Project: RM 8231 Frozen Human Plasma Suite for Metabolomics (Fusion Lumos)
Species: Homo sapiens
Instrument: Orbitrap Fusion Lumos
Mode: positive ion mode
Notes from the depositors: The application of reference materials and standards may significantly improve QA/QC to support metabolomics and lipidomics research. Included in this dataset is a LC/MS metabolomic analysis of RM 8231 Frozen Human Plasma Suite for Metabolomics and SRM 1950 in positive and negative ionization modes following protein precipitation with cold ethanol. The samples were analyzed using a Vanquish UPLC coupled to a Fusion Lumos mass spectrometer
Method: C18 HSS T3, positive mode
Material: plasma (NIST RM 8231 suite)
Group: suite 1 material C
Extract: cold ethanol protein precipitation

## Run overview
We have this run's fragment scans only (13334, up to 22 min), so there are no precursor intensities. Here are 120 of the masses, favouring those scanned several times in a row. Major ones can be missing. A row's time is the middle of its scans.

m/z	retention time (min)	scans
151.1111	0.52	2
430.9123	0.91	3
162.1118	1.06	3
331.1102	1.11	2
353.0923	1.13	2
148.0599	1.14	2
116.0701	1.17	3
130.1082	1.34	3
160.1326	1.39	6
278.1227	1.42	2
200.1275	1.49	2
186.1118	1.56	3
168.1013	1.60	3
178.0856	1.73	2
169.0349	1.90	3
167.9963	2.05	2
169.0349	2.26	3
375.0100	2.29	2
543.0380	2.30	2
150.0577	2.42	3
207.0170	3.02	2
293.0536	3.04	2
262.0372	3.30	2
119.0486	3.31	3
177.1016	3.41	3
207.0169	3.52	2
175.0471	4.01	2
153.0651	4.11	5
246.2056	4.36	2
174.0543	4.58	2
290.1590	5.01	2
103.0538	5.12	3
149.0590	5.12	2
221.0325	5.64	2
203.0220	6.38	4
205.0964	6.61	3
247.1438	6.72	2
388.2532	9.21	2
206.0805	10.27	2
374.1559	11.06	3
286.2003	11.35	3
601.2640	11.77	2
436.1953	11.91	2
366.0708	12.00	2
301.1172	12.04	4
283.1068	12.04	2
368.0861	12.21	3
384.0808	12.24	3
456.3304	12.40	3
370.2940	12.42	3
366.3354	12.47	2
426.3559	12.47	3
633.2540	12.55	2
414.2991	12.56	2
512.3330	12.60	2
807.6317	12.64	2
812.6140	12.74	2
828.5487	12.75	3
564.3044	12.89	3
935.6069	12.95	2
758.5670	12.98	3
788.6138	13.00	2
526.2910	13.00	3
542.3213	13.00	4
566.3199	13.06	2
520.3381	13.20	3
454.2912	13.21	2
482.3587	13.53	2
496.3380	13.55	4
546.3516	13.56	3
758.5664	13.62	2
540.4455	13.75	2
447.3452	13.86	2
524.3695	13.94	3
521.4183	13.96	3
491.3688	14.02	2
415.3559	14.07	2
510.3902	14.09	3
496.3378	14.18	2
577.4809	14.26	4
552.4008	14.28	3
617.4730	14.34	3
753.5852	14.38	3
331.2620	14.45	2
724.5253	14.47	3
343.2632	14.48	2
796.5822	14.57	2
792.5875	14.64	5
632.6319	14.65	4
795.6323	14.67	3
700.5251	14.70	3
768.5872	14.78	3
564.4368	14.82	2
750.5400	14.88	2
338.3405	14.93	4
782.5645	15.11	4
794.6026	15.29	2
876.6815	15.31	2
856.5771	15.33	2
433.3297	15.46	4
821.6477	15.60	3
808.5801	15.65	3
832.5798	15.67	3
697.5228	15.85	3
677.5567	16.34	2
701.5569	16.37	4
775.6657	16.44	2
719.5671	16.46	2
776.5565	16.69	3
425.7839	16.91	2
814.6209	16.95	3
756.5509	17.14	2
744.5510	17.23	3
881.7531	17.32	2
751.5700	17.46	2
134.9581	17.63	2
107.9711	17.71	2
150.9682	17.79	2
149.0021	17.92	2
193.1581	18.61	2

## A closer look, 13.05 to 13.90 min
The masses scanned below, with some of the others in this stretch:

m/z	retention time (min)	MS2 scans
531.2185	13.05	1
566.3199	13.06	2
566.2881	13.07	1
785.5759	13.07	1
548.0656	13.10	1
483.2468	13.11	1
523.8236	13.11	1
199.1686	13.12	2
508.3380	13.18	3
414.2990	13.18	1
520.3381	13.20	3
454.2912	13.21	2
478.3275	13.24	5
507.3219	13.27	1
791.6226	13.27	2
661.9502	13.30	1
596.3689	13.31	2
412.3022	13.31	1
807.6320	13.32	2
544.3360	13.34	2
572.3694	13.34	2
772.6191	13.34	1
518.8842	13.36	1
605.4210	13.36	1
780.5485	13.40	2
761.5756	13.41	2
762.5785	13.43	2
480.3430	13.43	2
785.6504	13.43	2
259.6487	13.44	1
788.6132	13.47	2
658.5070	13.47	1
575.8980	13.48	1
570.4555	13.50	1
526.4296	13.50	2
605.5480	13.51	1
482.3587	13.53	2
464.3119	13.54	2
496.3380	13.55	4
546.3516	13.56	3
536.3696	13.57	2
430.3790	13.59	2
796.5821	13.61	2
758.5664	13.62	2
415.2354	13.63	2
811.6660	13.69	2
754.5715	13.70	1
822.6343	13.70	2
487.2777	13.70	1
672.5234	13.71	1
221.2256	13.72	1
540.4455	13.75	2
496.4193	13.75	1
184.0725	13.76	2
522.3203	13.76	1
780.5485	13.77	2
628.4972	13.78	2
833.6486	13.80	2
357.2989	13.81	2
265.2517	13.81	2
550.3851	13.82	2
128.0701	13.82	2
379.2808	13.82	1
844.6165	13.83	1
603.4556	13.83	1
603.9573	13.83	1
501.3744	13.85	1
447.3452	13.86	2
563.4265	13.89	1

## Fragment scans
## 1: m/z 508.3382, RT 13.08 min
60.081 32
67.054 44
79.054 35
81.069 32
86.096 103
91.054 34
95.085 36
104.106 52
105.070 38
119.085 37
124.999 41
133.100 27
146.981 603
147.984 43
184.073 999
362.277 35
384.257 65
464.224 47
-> A weak lead: LPC 17:1, C25H50NO7P, [M+H]+. Estimated probability 0.64.
Annotated peaks: m/z 184.073 C5H15NO4P+; m/z 124.999 C2H6O4P+; m/z 104.106 C5H14NO+; m/z 86.096 C5H12N+; m/z 67.054 C5H7+

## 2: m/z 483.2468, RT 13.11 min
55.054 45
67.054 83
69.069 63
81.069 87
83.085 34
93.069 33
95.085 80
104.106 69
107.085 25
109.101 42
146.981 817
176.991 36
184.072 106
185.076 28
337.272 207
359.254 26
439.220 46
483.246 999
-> Ion formula probably C23H41NaO7P+. Another ion of the same compound would help confirm this. Estimated probability 0.79.
Annotated peaks: m/z 483.246 C23H41NaO7P+ (precursor); m/z 337.272 C21H37O3+ loss of C2H4NaO4P; m/z 176.991 C3H7NaO5P+; m/z 146.981 C2H5NaO4P+; m/z 109.101 C8H13+; m/z 95.085 C7H11+; m/z 93.069 C7H9+; m/z 83.085 C6H11+; m/z 81.069 C6H9+; m/z 69.069 C5H9+; m/z 67.054 C5H7+; m/z 55.054 C4H7+

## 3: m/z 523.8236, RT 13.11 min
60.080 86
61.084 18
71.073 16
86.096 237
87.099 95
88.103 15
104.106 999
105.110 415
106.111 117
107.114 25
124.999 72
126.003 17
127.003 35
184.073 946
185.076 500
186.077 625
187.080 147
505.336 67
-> By mass alone: 104.106 C5H14NO+, 86.096 C5H12N+, 60.080 C3H10N+. Possible markers: 104.106 (choline).

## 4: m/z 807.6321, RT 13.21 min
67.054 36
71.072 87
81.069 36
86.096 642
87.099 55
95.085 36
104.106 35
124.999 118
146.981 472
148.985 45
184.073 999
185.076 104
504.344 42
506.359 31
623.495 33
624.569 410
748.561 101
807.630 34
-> Ion formula probably C45H89N2NaO6P+. Estimated probability 0.77.
Annotated peaks: m/z 807.630 C45H89N2NaO6P+ (precursor); m/z 146.981 C2H5NaO4P+; m/z 86.096 C5H12N+

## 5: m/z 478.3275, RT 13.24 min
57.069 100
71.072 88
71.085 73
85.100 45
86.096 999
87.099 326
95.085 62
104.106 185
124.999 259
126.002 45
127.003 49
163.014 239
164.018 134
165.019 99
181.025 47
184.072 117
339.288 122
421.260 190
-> The ion is C24H49NO6P+. Estimated probability 0.99.
Annotated peaks: m/z 339.288 C21H39O3+ loss of C3H10NO3P; m/z 184.072 C5H15NO4P+; m/z 181.025 C5H10O5P+; m/z 163.014 C5H8O4P+; m/z 124.999 C2H6O4P+; m/z 104.106 C5H14NO+; m/z 95.085 C7H11+; m/z 86.096 C5H12N+; m/z 85.100 C6H13+; m/z 71.085 C5H11+; m/z 57.069 C4H9+

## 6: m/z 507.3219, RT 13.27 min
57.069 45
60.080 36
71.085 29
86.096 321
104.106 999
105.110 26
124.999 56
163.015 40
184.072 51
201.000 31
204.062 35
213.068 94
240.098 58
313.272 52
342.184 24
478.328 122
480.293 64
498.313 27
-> By mass alone: 104.106 C5H14NO+, 86.096 C5H12N+. Possible markers: 104.106 (choline).

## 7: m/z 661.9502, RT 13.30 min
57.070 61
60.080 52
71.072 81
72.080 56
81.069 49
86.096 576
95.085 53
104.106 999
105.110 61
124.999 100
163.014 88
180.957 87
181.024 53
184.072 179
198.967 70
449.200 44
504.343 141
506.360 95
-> By mass alone: 104.106 C5H14NO+, 95.085 C7H11+, 86.096 C5H12N+, 72.080 C4H10N+, 60.080 C3H10N+, 57.070 C4H9+. Possible markers: 104.106 (choline).

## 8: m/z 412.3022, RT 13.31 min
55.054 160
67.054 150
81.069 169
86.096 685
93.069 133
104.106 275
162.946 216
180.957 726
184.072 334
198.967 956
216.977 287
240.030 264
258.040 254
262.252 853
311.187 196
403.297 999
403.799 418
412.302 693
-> By mass alone: 104.106 C5H14NO+, 93.069 C7H9+, 86.096 C5H12N+, 81.069 C6H9+, 67.054 C5H7+, 55.054 C4H7+. Possible markers: 104.106 (choline).

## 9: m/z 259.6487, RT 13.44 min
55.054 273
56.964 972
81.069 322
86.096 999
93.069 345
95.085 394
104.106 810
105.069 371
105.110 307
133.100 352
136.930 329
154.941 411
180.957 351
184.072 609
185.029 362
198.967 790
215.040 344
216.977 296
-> By mass alone: 55.054 C4H7+.

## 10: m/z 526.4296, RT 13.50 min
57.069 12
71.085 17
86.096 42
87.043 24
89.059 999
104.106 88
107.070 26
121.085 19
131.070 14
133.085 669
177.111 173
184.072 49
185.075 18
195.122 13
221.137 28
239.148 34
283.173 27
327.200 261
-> C27H60NO8+; most likely C27H56O8 as [M+NH4]+. No structure assigned. Estimated probability 0.98.
Ranked candidates for C27H56O8 [M+NH4]+: CCCCCCCCCCCCCOCCOCCOCCOCCOCCOCCOCCO, p=19%; CCCCCCCCCCCC(C)OCCOCCOCCOCCOCCOCCOCCO (in silico), p=10%; none of these, p=71%
Annotated peaks: m/z 327.200 C14H31O8+ loss of C13H29N

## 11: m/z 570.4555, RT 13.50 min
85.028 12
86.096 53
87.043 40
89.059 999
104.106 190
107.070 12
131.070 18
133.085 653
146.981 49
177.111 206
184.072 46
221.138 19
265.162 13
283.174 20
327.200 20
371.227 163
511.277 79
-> C29H64NO9+; most likely C29H60O9 as [M+NH4]+. No structure assigned. Estimated probability 0.94. Class: Organooxygen compounds.
Ranked candidates for C29H60O9 [M+NH4]+: CCCCCCCCCCCC(C)OCCOCCOCCOCCOCCOCCOCCOCCO, p=26%; CCCCCCCCCCCCCOCCOCCOCCOCCOCCOCCOCCOCCO, p=14%; CCCCCCCCCCC(CC)OCCOCCOCCOCCOCCOCCOCCOCCO (in silico), p=4%; CCCCCCC(CCCCCC)OCCOCCOCCOCCOCCOCCOCCOCCO (in silico), p=3%; none of these, p=53%
Annotated peaks: m/z 177.111 C8H17O4+; m/z 133.085 C6H13O3+; m/z 89.059 C4H9O2+

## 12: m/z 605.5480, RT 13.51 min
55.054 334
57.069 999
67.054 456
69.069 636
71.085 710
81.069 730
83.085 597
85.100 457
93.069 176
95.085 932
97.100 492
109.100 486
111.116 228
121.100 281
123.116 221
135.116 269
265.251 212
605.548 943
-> Ion formula probably C39H73O4+. Estimated probability 0.83.
Annotated peaks: m/z 605.548 C39H73O4+ (precursor); m/z 265.251 C18H33O+; m/z 135.116 C10H15+; m/z 123.116 C9H15+; m/z 121.100 C9H13+; m/z 111.116 C8H15+; m/z 109.100 C8H13+; m/z 97.100 C7H13+; m/z 95.085 C7H11+; m/z 93.069 C7H9+; m/z 85.100 C6H13+; m/z 83.085 C6H11+; m/z 81.069 C6H9+; m/z 71.085 C5H11+; m/z 69.069 C5H9+; m/z 67.054 C5H7+; m/z 57.069 C4H9+; m/z 55.054 C4H7+

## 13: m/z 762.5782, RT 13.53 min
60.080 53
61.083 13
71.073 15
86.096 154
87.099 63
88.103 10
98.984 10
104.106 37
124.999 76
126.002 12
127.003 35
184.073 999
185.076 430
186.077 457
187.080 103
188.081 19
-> By mass alone: 86.096 C5H12N+, 60.080 C3H10N+.

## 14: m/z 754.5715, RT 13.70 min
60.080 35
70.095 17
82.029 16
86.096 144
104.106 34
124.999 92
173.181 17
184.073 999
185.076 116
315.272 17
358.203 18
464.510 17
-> Ion formula probably C43H81NO7P+. Another ion of the same compound would help confirm this. Estimated probability 0.60.
Annotated peaks: m/z 184.073 C5H15NO4P+; m/z 124.999 C2H6O4P+; m/z 86.096 C5H12N+

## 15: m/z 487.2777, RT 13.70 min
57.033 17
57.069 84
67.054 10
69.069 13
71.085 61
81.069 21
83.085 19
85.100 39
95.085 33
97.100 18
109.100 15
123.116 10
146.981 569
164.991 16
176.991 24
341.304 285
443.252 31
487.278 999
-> The ion is C23H45NaO7P+. Possibly formed in the source. Estimated probability 0.90.
Annotated peaks: m/z 487.278 C23H45NaO7P+ (precursor); m/z 341.304 C21H41O3+ loss of C2H4NaO4P; m/z 176.991 C3H7NaO5P+; m/z 146.981 C2H5NaO4P+; m/z 95.085 C7H11+; m/z 85.100 C6H13+; m/z 71.085 C5H11+; m/z 57.069 C4H9+

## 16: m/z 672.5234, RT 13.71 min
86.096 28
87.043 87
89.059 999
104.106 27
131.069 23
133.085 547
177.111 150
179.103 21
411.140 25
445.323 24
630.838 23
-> C34H74NO11+; most likely C34H70O11 as [M+NH4]+. No structure assigned. Estimated probability 0.90. Class: Organooxygen compounds.
Ranked candidates for C34H70O11 [M+NH4]+: CCCCCCCCCCCCCCOCCOCCOCCOCCOCCOCCOCCOCCOCCOCCO, p=28%; CCCCCCCCCCCCC(C)OCCOCCOCCOCCOCCOCCOCCOCCOCCOCCO (in silico), p=5%; none of these, p=67%
Annotated peaks: m/z 177.111 C8H17O4+; m/z 133.085 C6H13O3+; m/z 89.059 C4H9O2+; m/z 87.043 C4H7O2+

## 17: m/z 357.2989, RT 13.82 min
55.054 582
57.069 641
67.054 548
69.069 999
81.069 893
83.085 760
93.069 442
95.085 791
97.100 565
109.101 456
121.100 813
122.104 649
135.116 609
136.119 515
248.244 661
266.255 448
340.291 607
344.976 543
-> [M+H]+ of MG 18:1, C21H40O4. Estimated probability 0.92.
Annotated peaks: m/z 135.116 C10H15+; m/z 121.100 C9H13+; m/z 109.101 C8H13+; m/z 97.100 C7H13+; m/z 95.085 C7H11+; m/z 93.069 C7H9+; m/z 83.085 C6H11+; m/z 81.069 C6H9+; m/z 69.069 C5H9+; m/z 67.054 C5H7+; m/z 57.069 C4H9+; m/z 55.054 C4H7+

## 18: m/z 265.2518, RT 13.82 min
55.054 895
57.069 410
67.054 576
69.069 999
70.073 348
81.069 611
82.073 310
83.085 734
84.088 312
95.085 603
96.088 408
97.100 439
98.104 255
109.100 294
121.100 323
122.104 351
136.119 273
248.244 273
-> The ion is C18H33O+. Estimated probability 1.00.
Annotated peaks: m/z 121.100 C9H13+ loss of C9H20O; m/z 109.100 C8H13+ loss of C10H20O; m/z 97.100 C7H13+ loss of C11H20O; m/z 95.085 C7H11+ loss of C11H22O; m/z 83.085 C6H11+ loss of C12H22O; m/z 81.069 C6H9+ loss of C12H24O; m/z 69.069 C5H9+ loss of C13H24O; m/z 67.054 C5H7+ loss of C13H26O; m/z 57.069 C4H9+; m/z 55.054 C4H7+

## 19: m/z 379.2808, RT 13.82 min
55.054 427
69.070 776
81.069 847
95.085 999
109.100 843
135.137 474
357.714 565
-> [M+Na]+ of MG 18:1, C21H40O4. Another ion of the same compound would help confirm this. Estimated probability 0.91.
Annotated peaks: m/z 109.100 C8H13+; m/z 95.085 C7H11+; m/z 81.069 C6H9+; m/z 69.070 C5H9+; m/z 55.054 C4H7+

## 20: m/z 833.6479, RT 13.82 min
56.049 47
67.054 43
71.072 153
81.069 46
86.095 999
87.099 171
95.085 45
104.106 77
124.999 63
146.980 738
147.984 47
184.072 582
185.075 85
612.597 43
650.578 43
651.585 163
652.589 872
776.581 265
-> C47H91N2NaO6P+; most likely C47H91N2O6P as [M+Na]+. No structure assigned. Estimated probability 0.92.
Annotated peaks: m/z 146.980 C2H5NaO4P+; m/z 104.106 C5H14NO+; m/z 95.085 C7H11+; m/z 86.095 C5H12N+; m/z 81.069 C6H9+; m/z 67.054 C5H7+; m/z 56.049 C3H6N+

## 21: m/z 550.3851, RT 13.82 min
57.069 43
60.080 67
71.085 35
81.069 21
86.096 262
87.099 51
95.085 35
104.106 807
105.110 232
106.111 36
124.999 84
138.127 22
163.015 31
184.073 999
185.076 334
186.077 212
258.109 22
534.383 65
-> [M+H]+ of LPC 20:1, C28H56NO7P (rule-based lipid annotation).
Annotated peaks: m/z 184.073 C5H15NO4P+; m/z 124.999 C2H6O4P+; m/z 104.106 C5H14NO+; m/z 86.096 C5H12N+; m/z 60.080 C3H10N+; m/z 57.069 C4H9+

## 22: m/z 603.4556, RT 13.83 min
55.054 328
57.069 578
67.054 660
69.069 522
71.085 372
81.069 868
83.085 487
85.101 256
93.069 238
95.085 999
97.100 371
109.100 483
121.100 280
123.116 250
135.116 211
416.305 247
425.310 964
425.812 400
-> Candidate ion formulas, none certain: C32H63N2O8+ 0.31. By mass alone: 135.116 C10H15+, 123.116 C9H15+, 121.100 C9H13+, 109.100 C8H13+, 97.100 C7H13+, 95.085 C7H11+, 93.069 C7H9+, 85.101 C6H13+, 83.085 C6H11+, 81.069 C6H9+, 71.085 C5H11+, 69.069 C5H9+, 67.054 C5H7+, 57.069 C4H9+, 55.054 C4H7+.

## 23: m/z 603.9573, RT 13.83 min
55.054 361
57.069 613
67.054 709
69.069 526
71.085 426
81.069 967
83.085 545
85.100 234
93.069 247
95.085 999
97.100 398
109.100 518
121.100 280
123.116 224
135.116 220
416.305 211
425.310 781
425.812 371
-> By mass alone: 135.116 C10H15+, 123.116 C9H15+, 121.100 C9H13+, 109.100 C8H13+, 97.100 C7H13+, 95.085 C7H11+, 93.069 C7H9+, 85.100 C6H13+, 83.085 C6H11+, 81.069 C6H9+, 71.085 C5H11+, 69.069 C5H9+, 67.054 C5H7+, 57.069 C4H9+, 55.054 C4H7+.

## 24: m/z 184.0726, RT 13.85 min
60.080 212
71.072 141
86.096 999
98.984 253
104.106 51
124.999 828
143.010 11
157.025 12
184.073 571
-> The ion is C5H15NO4P+. Possibly formed in the source. Estimated probability 1.00.
Annotated peaks: m/z 184.073 C5H15NO4P+ (precursor); m/z 124.999 C2H6O4P+ loss of C3H9N; m/z 104.106 C5H14NO+ loss of HPO3; m/z 98.984 H4O4P+ loss of C5H11N; m/z 86.096 C5H12N+ loss of H3PO4; m/z 60.080 C3H10N+ loss of C2H5O4P

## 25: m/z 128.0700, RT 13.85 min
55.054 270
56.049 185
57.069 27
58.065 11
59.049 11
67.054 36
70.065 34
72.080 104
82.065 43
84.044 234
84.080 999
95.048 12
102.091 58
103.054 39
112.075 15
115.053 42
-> The ion is C6H10NO2+. Estimated probability 0.99.
Annotated peaks: m/z 84.080 C5H10N+ loss of CO2; m/z 84.044 C4H6NO+ loss of C2H4O; m/z 82.065 C5H8N+ loss of CH2O2; m/z 72.080 C4H10N+ loss of C2O2; m/z 56.049 C3H6N+ loss of C3H4O2; m/z 55.054 C4H7+ loss of C2H3NO2

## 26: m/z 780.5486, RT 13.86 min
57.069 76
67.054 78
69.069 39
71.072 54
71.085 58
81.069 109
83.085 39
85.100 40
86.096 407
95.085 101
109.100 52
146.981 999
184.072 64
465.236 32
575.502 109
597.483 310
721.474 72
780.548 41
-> C42H80NNaO8P+; most likely C42H80NO8P as [M+Na]+. No structure assigned. Estimated probability 0.90. Class: Glycerophospholipids.
Annotated peaks: m/z 780.548 C42H80NNaO8P+ (precursor); m/z 721.474 C39H71NaO8P+ loss of C3H9N; m/z 597.483 C39H65O4+; m/z 575.502 C40H65NO+•; m/z 146.981 C2H5NaO4P+; m/z 109.100 C8H13+; m/z 95.085 C7H11+; m/z 86.096 C5H12N+; m/z 85.100 C6H13+; m/z 81.069 C6H9+; m/z 71.085 C5H11+; m/z 67.054 C5H7+; m/z 57.069 C4H9+

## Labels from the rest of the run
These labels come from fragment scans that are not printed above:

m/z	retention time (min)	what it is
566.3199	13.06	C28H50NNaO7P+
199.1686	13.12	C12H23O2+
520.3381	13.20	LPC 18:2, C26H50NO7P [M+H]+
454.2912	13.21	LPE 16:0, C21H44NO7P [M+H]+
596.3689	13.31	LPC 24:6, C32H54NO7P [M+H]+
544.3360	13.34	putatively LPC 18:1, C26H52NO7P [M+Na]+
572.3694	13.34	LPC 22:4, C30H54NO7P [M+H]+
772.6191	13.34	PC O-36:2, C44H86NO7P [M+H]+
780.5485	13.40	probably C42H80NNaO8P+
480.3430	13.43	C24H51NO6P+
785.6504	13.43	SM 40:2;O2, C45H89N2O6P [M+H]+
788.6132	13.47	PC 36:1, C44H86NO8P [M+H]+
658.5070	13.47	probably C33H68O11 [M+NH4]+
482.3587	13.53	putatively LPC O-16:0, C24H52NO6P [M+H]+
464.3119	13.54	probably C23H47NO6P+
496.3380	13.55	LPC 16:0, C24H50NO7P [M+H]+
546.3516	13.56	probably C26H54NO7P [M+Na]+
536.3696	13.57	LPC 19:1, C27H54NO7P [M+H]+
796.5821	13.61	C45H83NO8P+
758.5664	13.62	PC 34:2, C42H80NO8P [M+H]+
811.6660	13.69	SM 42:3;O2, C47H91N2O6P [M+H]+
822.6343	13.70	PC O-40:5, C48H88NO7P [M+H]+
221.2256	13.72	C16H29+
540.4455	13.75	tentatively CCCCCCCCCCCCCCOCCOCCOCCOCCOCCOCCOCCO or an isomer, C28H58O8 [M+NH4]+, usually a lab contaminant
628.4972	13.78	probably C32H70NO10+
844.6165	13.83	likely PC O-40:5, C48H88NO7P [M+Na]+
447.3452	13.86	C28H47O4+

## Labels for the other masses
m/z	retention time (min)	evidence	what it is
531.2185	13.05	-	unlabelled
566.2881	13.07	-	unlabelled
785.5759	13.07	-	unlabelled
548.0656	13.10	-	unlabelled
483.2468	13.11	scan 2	tentatively C23H41NaO7P+
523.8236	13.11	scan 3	unlabelled
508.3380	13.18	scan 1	tentatively LPC 17:1, C25H50NO7P [M+H]+
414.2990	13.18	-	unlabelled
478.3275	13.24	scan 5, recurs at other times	C24H49NO6P+ (perhaps background, or a peak's tail)
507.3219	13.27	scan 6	unlabelled
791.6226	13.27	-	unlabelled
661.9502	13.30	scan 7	unlabelled
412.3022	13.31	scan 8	unlabelled
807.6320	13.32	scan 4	tentatively C45H89N2NaO6P+
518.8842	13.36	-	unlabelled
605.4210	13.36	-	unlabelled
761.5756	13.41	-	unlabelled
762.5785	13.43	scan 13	unlabelled
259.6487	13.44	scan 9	unlabelled
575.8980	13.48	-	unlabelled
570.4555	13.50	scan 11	probably C29H60O9 [M+NH4]+
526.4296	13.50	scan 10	probably C27H56O8 [M+NH4]+
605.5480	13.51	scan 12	tentatively C39H73O4+
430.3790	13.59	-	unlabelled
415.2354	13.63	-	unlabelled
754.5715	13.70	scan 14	tentatively C43H81NO7P+
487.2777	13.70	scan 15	C23H45NaO7P+
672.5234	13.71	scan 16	probably C34H70O11 [M+NH4]+
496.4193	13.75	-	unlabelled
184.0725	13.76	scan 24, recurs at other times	C5H15NO4P+ (perhaps background, or a peak's tail)
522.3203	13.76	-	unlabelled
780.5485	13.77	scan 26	probably C42H80NO8P [M+Na]+
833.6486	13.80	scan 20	probably C47H91N2O6P [M+Na]+
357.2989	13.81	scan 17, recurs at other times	MG 18:1, C21H40O4 [M+H]+ (perhaps background, or a peak's tail)
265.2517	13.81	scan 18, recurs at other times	C18H33O+ (perhaps background, or a peak's tail)
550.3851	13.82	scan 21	LPC 20:1, C28H56NO7P [M+H]+
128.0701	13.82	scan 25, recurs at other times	C6H10NO2+ (perhaps background, or a peak's tail)
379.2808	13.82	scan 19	likely MG 18:1, C21H40O4 [M+Na]+
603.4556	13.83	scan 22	unlabelled
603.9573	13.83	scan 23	unlabelled
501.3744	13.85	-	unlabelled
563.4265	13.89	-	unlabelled